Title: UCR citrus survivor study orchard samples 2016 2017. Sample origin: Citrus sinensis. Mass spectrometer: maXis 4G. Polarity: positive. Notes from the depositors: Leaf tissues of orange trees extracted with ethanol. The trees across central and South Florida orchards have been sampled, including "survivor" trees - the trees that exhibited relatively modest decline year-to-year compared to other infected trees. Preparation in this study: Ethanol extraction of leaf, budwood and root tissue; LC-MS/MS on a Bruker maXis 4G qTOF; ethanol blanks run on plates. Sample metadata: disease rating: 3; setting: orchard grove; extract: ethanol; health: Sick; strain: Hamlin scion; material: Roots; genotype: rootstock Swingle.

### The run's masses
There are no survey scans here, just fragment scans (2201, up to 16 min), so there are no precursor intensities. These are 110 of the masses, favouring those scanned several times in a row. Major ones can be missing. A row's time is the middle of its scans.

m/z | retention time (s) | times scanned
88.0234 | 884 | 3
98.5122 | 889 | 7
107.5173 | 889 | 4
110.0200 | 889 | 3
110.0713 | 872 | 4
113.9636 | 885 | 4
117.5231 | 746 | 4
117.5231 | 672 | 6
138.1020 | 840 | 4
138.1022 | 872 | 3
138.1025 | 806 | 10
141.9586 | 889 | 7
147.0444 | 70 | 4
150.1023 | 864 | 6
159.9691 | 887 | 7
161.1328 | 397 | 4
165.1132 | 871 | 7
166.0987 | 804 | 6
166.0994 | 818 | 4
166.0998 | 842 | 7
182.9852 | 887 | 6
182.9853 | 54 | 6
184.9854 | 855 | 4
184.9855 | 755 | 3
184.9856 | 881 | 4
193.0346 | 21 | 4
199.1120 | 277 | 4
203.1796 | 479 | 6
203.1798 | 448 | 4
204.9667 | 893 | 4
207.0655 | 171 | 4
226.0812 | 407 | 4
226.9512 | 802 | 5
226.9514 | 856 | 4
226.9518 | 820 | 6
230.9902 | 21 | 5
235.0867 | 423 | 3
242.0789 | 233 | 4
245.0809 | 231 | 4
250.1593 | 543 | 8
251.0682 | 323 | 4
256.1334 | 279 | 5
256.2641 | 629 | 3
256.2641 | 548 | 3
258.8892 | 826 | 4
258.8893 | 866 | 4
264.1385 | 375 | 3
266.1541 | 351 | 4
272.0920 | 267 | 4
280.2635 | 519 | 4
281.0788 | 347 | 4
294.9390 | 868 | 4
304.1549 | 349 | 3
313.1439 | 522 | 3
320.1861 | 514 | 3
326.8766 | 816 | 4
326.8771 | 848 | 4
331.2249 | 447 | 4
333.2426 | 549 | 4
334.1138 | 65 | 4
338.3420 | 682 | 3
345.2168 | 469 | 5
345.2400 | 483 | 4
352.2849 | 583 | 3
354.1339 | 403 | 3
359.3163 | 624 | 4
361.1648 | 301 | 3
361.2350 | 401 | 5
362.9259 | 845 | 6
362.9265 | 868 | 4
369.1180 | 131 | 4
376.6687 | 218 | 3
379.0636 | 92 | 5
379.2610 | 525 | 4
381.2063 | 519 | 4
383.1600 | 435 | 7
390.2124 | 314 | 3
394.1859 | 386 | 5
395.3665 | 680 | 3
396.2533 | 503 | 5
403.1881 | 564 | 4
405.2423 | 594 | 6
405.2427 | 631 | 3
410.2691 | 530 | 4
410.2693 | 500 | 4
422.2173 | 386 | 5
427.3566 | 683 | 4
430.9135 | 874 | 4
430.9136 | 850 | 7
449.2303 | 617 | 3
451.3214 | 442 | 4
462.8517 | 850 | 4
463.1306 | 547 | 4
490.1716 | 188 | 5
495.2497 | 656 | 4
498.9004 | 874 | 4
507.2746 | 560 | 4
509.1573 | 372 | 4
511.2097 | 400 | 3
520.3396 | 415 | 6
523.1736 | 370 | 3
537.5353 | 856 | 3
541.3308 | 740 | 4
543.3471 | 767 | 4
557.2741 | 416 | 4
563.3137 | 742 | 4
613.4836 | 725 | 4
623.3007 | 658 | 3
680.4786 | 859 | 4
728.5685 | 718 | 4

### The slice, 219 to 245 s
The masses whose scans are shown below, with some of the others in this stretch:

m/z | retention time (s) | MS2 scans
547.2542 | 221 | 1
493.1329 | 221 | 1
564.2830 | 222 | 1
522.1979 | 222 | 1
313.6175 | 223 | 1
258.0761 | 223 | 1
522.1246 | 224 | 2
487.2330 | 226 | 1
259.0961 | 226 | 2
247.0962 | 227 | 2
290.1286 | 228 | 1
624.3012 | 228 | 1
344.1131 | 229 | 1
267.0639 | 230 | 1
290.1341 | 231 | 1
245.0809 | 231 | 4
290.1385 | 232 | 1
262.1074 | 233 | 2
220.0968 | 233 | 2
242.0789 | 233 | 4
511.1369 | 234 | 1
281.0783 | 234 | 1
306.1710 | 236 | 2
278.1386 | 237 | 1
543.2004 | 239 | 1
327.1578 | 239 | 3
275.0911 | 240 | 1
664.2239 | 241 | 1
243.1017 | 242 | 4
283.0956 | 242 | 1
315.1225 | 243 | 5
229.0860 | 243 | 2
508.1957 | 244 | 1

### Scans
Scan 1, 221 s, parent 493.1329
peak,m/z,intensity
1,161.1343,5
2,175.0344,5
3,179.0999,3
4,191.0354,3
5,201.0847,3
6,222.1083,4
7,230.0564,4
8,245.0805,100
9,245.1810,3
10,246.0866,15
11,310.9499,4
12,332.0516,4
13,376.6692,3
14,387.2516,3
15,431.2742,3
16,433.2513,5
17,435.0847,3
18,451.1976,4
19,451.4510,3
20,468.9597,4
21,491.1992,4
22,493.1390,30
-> Tentative composition C23H25O12+.
Assigned peaks: 245.0805 C14H13O4+; 493.1390 C23H25O12+ precursor

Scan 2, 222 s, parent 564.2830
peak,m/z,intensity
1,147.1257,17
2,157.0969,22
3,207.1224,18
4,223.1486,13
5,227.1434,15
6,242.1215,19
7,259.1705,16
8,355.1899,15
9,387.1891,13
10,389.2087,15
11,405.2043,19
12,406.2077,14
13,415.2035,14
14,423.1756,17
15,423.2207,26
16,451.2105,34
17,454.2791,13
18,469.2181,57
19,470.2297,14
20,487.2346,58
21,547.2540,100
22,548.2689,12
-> C29H42NO10+; most likely C29H38O10 as [M+NH4]+. No structure assigned. A better scan would help confirm this.
Chance of each structure for C29H38O10 [M+NH4]+: C=C1C2CCC3(C)C(C4=CC(=O)OC4O)OC(=O)CC13OC1CC(OC(C)=O)C(C)(C)C(CC(=O)OC)C12C (11%); C=C1C2CCC3(C)C(C4=CC(O)OC4=O)OC(=O)CC13OC1CC(OC(C)=O)C(C)(C)C(CC(=O)OC)C12C (6%); Terreusterpene B, COC(=O)C1C2(C)CC3OC(=O)C4(CCC(OC(C)=O)C(C)(C)C34)C2=CC2(C)OC(C)(C(=O)OC)C(=O)C12C (3%); something else (80%)
Assigned peaks: 207.1224 C9H19O5+; 223.1486 C17H19+; 227.1434 C16H19O+; 242.1215 C8H20NO7+; 259.1705 C17H23O2+; 355.1899 C22H27O4+; 389.2087 C26H29O3+; 405.2043 C26H29O4+; 406.2077 C18H32NO9+; 423.2207 C19H35O10+; 451.2105 C27H31O6+; 469.2181 C27H33O7+; 487.2346 C27H35O8+; 547.2540 C29H39O10+

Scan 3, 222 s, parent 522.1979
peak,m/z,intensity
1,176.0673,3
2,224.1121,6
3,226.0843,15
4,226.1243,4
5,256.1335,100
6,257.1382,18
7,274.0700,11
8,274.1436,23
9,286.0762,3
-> C25H32NO11+; most likely C25H31NO11 as [M+H]+. No structure assigned.
Chance of each structure for C25H31NO11 [M+H]+: COc1c(C=CC(C)(C)OC2OC(COC(=O)CC(=O)O)C(O)C(O)C2O)c(=O)n(C)c2ccccc12 (in silico) (14%); something else (86%)
Assigned peaks: 224.1121 C8H18NO6+; 226.1243 C15H16NO+; 256.1335 C16H18NO2+; 274.0700 C14H12NO5+; 274.1436 C16H20NO3+

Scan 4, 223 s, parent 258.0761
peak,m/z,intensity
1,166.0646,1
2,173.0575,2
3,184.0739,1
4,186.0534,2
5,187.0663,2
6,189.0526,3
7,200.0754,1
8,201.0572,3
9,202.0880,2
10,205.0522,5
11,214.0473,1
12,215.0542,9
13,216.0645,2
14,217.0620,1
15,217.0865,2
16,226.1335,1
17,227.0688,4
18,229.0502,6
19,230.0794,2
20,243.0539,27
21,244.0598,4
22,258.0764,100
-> C14H12NO4+; most likely C14H11NO4 as [M+H]+. No structure assigned.
Assigned peaks: 186.0534 C11H8NO2+; 202.0880 C12H12NO2+; 216.0645 C12H10NO3+; 229.0502 C13H9O4+; 230.0794 C13H12NO3+; 258.0764 C14H12NO4+ precursor

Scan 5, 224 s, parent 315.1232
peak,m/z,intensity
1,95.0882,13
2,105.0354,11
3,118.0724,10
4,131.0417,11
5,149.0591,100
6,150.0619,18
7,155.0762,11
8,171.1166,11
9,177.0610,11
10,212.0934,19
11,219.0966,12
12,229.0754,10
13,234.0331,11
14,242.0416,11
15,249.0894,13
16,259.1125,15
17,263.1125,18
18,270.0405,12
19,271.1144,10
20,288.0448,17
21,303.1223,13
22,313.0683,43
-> Tentative composition C18H19O5+. Much of the strong signal is not assigned to this ion.

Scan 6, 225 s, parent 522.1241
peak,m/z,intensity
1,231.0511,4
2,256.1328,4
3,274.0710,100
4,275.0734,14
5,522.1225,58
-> Formula candidates: C15H30N3O13P2+ 0.08.

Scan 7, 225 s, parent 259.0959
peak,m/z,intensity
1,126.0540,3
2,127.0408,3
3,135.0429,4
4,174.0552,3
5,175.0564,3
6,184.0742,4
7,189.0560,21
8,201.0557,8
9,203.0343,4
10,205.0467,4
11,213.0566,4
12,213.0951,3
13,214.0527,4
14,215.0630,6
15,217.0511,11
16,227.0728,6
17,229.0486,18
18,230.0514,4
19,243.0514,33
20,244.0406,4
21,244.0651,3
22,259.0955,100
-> Composition C15H15O4+; not identified further.
Assigned peaks: 135.0429 C8H7O2+; 189.0560 C11H9O3+; 201.0557 C12H9O3+; 203.0343 C11H7O4+; 213.0566 C13H9O3+; 217.0511 C12H9O4+; 229.0486 C13H9O4+; 259.0955 C15H15O4+ precursor

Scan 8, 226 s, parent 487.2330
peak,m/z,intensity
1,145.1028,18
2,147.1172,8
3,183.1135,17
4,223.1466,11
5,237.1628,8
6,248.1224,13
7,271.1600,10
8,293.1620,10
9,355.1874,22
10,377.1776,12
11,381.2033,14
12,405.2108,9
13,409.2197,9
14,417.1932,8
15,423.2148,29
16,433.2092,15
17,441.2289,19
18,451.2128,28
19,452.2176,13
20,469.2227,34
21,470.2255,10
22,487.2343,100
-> Tentative composition C27H35O8+.
Assigned peaks: 147.1172 C11H15+; 223.1466 C17H19+; 237.1628 C18H21+; 293.1620 C13H25O7+; 355.1874 C22H27O4+; 377.1776 C24H25O4+; 381.2033 C24H29O4+; 417.1932 C23H29O7+; 423.2148 C26H31O5+; 441.2289 C26H33O6+; 451.2128 C27H31O6+; 469.2227 C27H33O7+; 487.2343 C27H35O8+ precursor

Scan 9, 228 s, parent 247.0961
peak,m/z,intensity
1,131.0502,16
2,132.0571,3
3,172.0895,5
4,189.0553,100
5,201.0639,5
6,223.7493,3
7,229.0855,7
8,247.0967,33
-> Tentatively 7-methoxy-8-(3-oxobutyl)chromen-2-one, COc1ccc2ccc(=O)oc2c1CCC(C)=O or a related isomer (C14H14O4, [M+H]+). Likely class: Coumarins and derivatives.
Chance of each structure for C14H14O4 [M+H]+: 7-methoxy-8-(3-oxobutyl)chromen-2-one, COc1ccc2ccc(=O)oc2c1CCC(C)=O (42%); something else (58%)
Assigned peaks: 131.0502 C9H7O+; 189.0553 C11H9O3+; 229.0855 C14H13O3+; 247.0967 C14H15O4+ precursor

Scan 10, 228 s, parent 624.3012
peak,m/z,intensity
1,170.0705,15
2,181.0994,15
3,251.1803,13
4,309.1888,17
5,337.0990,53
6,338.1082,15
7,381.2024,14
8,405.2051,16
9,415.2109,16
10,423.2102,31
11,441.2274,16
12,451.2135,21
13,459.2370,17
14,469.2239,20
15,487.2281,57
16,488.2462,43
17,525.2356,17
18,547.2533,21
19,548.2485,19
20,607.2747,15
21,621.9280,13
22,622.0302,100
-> Tentative composition C31H46NO12+.
Assigned peaks: 251.1803 C19H23+; 309.1888 C14H29O7+; 338.1082 C12H20NO10+; 415.2109 C24H31O6+; 441.2274 C26H33O6+; 459.2370 C26H35O7+; 469.2239 C20H37O12+; 525.2356 C26H37O11+; 547.2533 C29H39O10+; 548.2485 C28H38NO10+; 607.2747 C31H43O12+

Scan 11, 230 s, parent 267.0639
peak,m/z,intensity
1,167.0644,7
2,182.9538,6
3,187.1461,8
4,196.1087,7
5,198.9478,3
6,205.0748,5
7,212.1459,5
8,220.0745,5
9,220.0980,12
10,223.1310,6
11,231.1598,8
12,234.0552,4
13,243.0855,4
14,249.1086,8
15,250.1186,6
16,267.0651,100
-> Composition C14H12NaO4+; not identified further. Another ion of the same compound would help confirm this.

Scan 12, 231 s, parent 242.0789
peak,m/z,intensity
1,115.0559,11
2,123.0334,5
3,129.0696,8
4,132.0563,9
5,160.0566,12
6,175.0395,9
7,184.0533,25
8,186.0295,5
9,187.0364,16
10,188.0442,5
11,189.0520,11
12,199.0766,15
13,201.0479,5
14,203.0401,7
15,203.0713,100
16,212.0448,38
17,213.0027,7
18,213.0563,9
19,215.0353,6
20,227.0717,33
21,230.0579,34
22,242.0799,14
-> Tentative composition C12H13NNaO3+. A better scan would help confirm this.
Assigned peaks: 129.0696 C10H9+; 175.0395 C10H7O3+; 187.0364 C9H8NaO3+; 189.0520 C9H10NaO3+; 203.0713 C12H11O3+; 242.0799 C12H13NNaO3+ precursor

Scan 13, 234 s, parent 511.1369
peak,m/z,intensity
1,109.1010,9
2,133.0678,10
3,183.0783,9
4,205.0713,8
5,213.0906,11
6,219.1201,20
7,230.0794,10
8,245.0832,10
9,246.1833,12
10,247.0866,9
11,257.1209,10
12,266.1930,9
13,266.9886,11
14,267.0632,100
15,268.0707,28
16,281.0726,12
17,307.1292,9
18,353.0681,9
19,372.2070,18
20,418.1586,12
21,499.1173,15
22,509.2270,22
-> Tentative composition C28H24NaO8+. Another ion of the same compound would help confirm this.
Assigned peaks: 109.1010 C8H13+; 183.0783 C11H12NaO+; 205.0713 C8H13O6+; 245.0832 C14H13O4+; 353.0681 C19H13O7+

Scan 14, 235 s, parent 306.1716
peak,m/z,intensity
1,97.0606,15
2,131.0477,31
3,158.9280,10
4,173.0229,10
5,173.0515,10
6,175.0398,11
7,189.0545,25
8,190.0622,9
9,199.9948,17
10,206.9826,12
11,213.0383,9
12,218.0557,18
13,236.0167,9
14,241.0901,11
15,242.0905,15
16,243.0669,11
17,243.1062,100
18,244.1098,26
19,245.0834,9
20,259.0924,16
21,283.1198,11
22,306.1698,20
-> Tentative composition C17H24NO4+. Much of the strong signal is not assigned to this ion.

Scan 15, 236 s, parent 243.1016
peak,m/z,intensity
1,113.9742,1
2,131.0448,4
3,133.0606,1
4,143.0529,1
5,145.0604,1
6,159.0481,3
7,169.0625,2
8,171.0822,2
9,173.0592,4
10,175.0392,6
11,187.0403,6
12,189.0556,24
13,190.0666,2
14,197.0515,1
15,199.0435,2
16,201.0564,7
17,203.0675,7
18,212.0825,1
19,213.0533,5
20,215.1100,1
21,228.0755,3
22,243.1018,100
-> Composition C15H15O3+; not identified further. A better scan would help confirm this.
Assigned peaks: 173.0592 C11H9O2+; 175.0392 C10H7O3+; 187.0403 C11H7O3+; 189.0556 C11H9O3+; 201.0564 C12H9O3+; 213.0533 C13H9O3+; 243.1018 C15H15O3+ precursor

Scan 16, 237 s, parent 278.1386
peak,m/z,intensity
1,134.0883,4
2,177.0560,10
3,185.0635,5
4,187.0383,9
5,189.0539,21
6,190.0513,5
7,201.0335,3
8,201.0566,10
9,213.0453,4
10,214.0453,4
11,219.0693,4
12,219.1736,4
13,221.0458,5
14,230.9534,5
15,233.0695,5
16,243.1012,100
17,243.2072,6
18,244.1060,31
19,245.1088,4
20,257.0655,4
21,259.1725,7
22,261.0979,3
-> Tentative composition C15H20NO4+. A better scan would help confirm this.
Assigned peaks: 177.0560 C10H9O3+; 189.0539 C11H9O3+; 190.0513 C10H8NO3+; 243.1012 C15H15O3+

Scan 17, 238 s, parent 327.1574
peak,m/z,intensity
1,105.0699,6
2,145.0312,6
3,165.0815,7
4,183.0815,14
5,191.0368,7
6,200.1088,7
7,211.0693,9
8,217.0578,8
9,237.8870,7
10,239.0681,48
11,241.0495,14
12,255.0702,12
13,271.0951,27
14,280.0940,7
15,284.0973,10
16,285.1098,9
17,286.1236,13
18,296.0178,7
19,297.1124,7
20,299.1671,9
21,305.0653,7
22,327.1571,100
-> Tentative composition C20H23O4+.

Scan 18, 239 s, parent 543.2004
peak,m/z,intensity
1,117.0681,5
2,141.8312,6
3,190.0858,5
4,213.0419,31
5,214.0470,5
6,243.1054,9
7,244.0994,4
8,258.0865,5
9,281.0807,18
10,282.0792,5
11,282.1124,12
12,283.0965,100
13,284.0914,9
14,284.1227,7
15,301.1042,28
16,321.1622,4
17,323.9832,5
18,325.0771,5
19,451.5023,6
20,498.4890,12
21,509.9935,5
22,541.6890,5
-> Composition C30H32NaO8+; not identified further. A better scan would help confirm this.
Assigned peaks: 243.1054 C8H19O8+; 301.1042 C15H18NaO5+

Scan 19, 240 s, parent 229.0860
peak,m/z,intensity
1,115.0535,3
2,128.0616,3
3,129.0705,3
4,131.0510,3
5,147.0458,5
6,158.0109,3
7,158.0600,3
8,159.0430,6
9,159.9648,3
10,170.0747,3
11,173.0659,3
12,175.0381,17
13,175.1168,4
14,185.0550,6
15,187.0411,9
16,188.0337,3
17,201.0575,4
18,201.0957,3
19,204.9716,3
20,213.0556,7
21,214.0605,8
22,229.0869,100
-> Composition C14H13O3+; not identified further.

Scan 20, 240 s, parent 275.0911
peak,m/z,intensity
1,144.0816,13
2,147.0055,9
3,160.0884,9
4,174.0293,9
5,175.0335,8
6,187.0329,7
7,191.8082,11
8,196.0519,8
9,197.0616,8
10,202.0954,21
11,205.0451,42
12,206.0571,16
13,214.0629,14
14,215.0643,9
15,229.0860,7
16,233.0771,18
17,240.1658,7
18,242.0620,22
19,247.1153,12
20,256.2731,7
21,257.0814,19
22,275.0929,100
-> C15H15O5+; most likely C15H14O5 as [M+H]+. No structure assigned.

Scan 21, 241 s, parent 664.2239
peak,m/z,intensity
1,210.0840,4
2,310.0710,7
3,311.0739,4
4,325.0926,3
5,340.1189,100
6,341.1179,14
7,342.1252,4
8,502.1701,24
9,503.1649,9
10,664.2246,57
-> Losses from the precursor: C6H10O5 to 502.1701, C12H20O10 to 340.1189.

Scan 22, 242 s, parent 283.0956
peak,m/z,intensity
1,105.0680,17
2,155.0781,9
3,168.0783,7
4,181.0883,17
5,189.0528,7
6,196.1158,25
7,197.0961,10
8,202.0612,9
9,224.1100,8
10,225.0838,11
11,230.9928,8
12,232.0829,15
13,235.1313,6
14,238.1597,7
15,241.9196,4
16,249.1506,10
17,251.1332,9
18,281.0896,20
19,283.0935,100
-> Tentative composition C15H16NaO4+. Another ion of the same compound would help confirm this.

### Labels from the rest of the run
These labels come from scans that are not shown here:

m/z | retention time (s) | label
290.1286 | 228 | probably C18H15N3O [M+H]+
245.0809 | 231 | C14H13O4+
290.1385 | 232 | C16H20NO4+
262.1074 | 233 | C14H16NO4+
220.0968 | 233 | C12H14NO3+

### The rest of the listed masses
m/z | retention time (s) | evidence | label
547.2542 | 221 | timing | probably [M+H]+ of the molecule that gives 564.2830 (C29H38O10)
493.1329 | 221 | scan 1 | tentatively C23H25O12+
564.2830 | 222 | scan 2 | probably C29H38O10 [M+NH4]+
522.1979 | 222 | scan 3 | probably C25H31NO11 [M+H]+
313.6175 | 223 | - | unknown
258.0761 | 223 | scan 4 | probably C14H11NO4 [M+H]+
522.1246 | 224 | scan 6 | unknown
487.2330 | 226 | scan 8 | tentatively C27H35O8+
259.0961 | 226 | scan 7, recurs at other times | C15H15O4+ (perhaps background, or a peak's tail)
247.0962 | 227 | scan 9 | tentatively 7-methoxy-8-(3-oxobutyl)chromen-2-one or an isomer, C14H14O4 [M+H]+
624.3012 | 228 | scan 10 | tentatively C31H46NO12+
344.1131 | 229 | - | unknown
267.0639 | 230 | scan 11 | probably C14H12NaO4+
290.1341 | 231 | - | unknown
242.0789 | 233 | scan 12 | tentatively C12H13NNaO3+
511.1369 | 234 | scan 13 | tentatively C28H24NaO8+
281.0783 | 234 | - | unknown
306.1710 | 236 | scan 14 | tentatively C17H24NO4+ (the spectrum may be mixed)
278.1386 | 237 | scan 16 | tentatively C15H20NO4+
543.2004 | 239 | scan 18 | probably C30H32NaO8+
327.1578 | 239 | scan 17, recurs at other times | tentatively C20H23O4+ (perhaps background, or a peak's tail)
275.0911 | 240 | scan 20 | probably C15H14O5 [M+H]+
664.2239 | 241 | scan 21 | unknown
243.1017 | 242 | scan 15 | probably C15H15O3+
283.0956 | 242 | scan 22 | tentatively C15H16NaO4+
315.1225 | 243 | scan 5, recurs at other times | tentatively C18H19O5+ (the spectrum may be mixed) (perhaps background, or a peak's tail)
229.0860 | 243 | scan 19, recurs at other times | probably C14H13O3+ (perhaps background, or a peak's tail)
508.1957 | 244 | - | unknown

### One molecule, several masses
- At 222 s, 2 masses probably come from one molecule, C29H38O10: 564.2830 [M+NH4]+ and 547.2542 [M+H]+.